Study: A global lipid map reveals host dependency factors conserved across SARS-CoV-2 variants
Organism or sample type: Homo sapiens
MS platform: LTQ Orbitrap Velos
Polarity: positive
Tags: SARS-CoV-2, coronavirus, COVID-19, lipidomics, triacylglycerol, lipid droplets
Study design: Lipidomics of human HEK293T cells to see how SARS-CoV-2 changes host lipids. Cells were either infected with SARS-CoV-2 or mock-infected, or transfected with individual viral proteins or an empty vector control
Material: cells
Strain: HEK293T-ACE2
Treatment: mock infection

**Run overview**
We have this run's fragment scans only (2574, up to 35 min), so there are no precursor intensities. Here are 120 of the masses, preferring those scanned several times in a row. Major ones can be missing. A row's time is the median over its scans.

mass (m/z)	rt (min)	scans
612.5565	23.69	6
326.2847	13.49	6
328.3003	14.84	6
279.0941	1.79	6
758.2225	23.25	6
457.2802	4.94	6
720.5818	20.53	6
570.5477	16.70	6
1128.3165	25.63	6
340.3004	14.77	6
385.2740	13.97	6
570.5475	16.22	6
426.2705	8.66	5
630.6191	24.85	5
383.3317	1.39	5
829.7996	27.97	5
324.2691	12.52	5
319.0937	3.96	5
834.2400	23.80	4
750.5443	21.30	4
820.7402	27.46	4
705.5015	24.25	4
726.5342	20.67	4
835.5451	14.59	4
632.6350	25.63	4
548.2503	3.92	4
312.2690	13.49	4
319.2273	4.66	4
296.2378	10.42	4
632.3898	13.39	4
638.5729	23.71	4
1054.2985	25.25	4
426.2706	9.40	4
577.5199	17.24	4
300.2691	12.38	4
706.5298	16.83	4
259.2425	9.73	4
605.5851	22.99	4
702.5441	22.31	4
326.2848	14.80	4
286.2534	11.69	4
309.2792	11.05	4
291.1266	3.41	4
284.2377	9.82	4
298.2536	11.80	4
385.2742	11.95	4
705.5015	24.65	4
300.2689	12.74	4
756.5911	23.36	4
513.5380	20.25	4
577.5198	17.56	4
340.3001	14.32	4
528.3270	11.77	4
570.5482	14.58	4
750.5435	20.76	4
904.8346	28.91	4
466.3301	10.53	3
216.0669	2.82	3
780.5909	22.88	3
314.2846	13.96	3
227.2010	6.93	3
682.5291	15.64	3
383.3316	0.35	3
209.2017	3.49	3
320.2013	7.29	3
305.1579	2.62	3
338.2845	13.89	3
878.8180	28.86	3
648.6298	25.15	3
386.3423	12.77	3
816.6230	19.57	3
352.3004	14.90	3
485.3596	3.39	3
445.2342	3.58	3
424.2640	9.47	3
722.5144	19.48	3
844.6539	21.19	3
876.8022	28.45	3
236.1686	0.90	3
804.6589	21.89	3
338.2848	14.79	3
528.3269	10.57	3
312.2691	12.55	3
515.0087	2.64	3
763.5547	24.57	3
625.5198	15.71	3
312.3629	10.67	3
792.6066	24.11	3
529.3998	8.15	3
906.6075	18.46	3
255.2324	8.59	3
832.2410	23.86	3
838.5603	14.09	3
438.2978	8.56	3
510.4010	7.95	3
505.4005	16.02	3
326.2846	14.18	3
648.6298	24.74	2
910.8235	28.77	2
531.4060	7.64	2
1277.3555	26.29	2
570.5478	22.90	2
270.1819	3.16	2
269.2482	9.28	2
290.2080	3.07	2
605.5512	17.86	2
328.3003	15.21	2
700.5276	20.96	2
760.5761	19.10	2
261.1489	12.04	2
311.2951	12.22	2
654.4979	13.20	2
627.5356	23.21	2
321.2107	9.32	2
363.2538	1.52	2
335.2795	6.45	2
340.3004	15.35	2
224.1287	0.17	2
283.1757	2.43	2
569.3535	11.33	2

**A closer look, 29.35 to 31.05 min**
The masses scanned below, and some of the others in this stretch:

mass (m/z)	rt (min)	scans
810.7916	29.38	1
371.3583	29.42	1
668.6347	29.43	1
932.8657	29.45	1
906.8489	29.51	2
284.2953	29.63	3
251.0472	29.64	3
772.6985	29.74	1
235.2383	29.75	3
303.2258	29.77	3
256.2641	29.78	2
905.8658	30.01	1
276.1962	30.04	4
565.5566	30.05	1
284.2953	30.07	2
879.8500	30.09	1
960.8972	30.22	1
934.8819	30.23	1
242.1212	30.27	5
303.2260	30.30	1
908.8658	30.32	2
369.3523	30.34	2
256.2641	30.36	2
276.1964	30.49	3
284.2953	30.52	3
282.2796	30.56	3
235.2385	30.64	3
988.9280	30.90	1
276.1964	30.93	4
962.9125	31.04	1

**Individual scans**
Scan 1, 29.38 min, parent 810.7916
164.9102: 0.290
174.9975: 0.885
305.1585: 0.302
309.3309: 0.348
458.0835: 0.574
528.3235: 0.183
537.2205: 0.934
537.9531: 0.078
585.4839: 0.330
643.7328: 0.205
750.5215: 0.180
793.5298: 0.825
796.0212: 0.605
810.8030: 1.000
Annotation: Tentative composition C51H104NO5+. This scan alone may not settle the call. Much of the strong signal is not assigned to this ion.

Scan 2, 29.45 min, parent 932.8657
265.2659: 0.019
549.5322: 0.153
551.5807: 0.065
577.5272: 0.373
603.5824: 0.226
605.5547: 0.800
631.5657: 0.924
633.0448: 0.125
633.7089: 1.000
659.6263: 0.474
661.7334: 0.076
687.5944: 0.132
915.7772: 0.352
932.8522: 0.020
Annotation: Composition C59H114NO6+; not identified further.

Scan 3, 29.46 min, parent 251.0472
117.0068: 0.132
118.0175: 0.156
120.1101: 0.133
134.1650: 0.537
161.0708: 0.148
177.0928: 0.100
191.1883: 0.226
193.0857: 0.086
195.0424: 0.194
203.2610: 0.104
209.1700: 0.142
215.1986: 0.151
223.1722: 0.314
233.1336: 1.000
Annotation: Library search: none. Formula: undetermined. Fragments with one fitting formula: 161.0708 C9H9N2O+.

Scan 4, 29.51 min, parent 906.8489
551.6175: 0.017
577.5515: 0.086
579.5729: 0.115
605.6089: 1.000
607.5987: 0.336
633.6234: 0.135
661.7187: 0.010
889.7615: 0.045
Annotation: Tentative composition C57H112NO6+.

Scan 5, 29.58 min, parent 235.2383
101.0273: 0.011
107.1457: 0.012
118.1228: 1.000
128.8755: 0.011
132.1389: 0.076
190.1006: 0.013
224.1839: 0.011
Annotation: Tentative composition C12H31N2O2+.

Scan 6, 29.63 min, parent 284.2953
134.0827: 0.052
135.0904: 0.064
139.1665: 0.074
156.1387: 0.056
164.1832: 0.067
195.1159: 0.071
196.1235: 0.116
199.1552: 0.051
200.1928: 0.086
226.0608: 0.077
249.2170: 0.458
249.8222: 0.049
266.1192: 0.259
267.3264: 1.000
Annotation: Tentative composition C18H38NO+. Much of the strong signal is not assigned to this ion.

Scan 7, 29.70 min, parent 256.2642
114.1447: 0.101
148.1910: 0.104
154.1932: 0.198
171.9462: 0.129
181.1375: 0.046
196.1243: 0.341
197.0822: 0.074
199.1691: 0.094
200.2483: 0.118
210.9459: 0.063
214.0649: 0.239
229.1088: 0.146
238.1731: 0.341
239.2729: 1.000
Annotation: Tentative composition C16H34NO+. This scan alone may not settle the call. Much of the strong signal is not assigned to this ion.

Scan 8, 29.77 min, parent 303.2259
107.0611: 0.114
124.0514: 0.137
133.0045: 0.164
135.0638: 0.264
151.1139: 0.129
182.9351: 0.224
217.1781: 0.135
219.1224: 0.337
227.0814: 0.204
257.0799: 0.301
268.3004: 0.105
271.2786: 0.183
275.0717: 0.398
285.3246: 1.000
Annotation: Tentative composition C13H32N2NaO4+. This ion alone may not settle the call. Much of the strong signal is not assigned to this ion.

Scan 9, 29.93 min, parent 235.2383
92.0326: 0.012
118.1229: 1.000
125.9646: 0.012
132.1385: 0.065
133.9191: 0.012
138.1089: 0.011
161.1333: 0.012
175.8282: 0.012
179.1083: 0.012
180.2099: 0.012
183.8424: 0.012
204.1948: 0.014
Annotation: Composition C12H31N2O2+; not identified further.

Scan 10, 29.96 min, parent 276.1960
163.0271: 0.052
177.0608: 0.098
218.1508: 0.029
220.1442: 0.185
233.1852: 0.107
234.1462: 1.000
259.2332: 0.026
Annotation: Composition C17H26NO2+; not identified further. This scan alone may not settle the call. Much of the strong signal is not assigned to this ion.

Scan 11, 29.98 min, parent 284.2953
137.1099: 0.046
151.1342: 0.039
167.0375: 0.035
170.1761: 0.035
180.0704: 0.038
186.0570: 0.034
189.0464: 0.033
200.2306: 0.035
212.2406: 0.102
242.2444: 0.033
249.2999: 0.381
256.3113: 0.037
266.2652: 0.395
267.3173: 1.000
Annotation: Tentative composition C18H38NO+. Much of the strong signal is not assigned to this ion.

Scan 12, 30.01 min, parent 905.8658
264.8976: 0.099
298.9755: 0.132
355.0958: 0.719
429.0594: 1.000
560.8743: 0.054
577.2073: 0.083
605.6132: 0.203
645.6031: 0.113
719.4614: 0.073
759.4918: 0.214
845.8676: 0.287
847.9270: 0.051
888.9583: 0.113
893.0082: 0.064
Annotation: Tentative composition C57H113N2O5+. This ion alone may not settle the call.

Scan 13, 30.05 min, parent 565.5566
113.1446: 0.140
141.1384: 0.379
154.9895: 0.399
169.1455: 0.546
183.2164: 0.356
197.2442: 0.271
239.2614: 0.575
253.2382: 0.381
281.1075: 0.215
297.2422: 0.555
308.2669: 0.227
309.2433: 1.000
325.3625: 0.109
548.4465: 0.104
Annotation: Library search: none. Formula: undetermined. Fragments with one fitting formula: 169.1455 C8H17N4+, 141.1384 C8H17N2+.

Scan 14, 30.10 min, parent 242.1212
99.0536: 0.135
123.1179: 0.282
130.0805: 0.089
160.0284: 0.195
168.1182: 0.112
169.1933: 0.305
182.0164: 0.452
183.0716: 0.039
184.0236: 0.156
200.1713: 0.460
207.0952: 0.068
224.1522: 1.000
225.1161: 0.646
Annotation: Tentative composition C12H20NO2S+. This scan alone may not settle the call. Much of the strong signal is not assigned to this ion.

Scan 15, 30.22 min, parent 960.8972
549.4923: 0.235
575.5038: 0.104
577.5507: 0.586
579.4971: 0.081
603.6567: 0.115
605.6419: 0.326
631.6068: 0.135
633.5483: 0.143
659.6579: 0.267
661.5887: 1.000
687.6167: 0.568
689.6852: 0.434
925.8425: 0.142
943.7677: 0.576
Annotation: Tentative composition C61H118NO6+.

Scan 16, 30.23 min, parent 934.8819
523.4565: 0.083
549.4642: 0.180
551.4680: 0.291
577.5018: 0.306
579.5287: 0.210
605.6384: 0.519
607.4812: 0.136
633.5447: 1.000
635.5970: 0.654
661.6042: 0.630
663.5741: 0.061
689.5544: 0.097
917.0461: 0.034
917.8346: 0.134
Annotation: Composition C59H116NO6+; not identified further.

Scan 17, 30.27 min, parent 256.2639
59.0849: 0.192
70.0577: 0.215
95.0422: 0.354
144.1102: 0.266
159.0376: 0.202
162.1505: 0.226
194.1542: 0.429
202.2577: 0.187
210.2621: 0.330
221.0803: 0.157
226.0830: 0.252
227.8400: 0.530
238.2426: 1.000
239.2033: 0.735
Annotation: Tentative composition C16H34NO+. This scan alone may not settle the call. Much of the strong signal is not assigned to this ion.

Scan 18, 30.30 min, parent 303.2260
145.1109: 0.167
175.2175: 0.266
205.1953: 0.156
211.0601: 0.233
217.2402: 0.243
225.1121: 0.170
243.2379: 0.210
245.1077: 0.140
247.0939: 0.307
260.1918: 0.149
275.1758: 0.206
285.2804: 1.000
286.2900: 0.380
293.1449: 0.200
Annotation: Tentative composition C13H32N2NaO4+. This ion alone may not settle the call. Much of the strong signal is not assigned to this ion.

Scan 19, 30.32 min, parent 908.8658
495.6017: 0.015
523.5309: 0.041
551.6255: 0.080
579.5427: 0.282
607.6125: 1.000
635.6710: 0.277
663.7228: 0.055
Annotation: Composition C57H114NO6+; not identified further.

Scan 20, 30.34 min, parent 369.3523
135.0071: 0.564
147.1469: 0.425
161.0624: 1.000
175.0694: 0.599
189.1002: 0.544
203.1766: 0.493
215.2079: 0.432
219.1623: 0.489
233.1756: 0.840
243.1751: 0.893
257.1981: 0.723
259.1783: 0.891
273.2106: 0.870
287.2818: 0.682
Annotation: Composition C27H45+; not identified further. This scan alone may not settle the call. Much of the strong signal is not assigned to this ion.

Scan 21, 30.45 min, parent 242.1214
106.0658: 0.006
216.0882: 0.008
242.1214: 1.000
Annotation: Tentative composition C12H20NO2S+. This scan alone may not settle the call.

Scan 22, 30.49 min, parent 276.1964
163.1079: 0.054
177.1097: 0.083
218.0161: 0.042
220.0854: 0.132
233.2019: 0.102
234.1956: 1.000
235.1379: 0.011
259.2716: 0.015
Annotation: Composition C17H26NO2+; not identified further. This scan alone may not settle the call.

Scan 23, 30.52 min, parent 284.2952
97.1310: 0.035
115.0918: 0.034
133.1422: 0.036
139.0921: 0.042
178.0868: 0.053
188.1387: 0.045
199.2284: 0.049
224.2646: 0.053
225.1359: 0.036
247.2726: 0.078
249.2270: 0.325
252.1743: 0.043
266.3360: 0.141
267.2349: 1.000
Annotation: Tentative composition C18H38NO+. Much of the strong signal is not assigned to this ion.

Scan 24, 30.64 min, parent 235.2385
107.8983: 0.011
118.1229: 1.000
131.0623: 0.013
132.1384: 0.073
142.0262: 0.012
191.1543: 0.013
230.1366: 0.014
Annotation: Tentative composition C12H31N2O2+.

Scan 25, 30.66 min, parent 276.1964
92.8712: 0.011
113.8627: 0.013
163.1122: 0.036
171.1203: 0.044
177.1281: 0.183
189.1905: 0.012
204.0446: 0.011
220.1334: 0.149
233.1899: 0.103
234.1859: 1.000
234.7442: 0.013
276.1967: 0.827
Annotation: Composition C17H26NO2+; not identified further.

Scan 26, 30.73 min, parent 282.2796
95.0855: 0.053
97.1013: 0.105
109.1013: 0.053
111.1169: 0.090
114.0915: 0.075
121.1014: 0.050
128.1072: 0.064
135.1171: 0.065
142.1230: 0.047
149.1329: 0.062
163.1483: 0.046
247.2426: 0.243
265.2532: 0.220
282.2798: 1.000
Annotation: C18H35NO, seen as [M+H]+: FA 18:1 amide. (fatty acid amide)

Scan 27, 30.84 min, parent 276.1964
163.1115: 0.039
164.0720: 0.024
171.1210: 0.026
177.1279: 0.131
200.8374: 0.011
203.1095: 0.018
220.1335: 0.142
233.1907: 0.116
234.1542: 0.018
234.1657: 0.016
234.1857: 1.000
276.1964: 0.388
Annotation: Composition C17H26NO2+; not identified further.

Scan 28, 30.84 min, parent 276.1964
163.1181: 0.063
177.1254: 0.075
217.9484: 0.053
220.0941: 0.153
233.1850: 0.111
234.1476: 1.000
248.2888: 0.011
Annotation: Tentative composition C17H26NO2+.

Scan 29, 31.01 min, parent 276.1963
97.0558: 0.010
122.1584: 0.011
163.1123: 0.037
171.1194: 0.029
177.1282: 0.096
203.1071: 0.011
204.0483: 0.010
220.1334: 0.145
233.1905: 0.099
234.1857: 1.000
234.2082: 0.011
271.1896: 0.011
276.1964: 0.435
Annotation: Composition C17H26NO2+; not identified further.

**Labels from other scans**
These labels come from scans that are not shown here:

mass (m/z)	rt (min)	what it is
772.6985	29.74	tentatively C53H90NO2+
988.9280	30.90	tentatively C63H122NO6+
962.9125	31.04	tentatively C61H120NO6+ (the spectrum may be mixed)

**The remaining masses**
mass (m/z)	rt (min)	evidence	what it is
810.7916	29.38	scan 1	tentatively C51H104NO5+ (the spectrum may be mixed)
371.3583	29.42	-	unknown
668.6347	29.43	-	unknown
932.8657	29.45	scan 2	probably C59H114NO6+
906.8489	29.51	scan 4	tentatively C57H112NO6+
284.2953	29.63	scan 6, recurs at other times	tentatively C18H38NO+ (the spectrum may be mixed) (perhaps background, or a peak's tail)
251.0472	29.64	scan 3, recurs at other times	unknown (perhaps background, or a peak's tail)
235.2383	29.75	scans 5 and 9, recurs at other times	tentatively C12H31N2O2+ (perhaps background, or a peak's tail)
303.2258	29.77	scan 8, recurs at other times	tentatively C13H32N2NaO4+ (the spectrum may be mixed) (perhaps background, or a peak's tail)
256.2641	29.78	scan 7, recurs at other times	tentatively C16H34NO+ (the spectrum may be mixed) (perhaps background, or a peak's tail)
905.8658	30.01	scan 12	tentatively C57H113N2O5+
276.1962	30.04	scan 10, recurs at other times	probably C17H26NO2+ (the spectrum may be mixed) (perhaps background, or a peak's tail)
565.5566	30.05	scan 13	unknown
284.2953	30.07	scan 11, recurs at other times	tentatively C18H38NO+ (the spectrum may be mixed) (perhaps background, or a peak's tail)
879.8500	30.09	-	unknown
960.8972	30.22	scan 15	tentatively C61H118NO6+
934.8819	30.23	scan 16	probably C59H116NO6+
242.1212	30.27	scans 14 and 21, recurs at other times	tentatively C12H20NO2S+ (the spectrum may be mixed) (perhaps background, or a peak's tail)
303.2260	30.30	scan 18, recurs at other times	tentatively C13H32N2NaO4+ (the spectrum may be mixed) (perhaps background, or a peak's tail)
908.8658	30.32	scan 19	probably C57H114NO6+
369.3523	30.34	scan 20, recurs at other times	probably C27H45+ (the spectrum may be mixed) (perhaps background, or a peak's tail)
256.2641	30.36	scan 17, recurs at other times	tentatively C16H34NO+ (the spectrum may be mixed) (perhaps background, or a peak's tail)
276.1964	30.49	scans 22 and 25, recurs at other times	probably C17H26NO2+ (perhaps background, or a peak's tail)
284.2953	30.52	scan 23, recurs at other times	tentatively C18H38NO+ (the spectrum may be mixed) (perhaps background, or a peak's tail)
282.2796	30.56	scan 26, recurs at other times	putatively FA 18:1 amide, C18H35NO [M+H]+, usually a lab contaminant (perhaps background, or a peak's tail)
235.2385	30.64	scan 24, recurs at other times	tentatively C12H31N2O2+ (perhaps background, or a peak's tail)
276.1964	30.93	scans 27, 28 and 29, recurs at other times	C17H26NO2+ (perhaps background, or a peak's tail)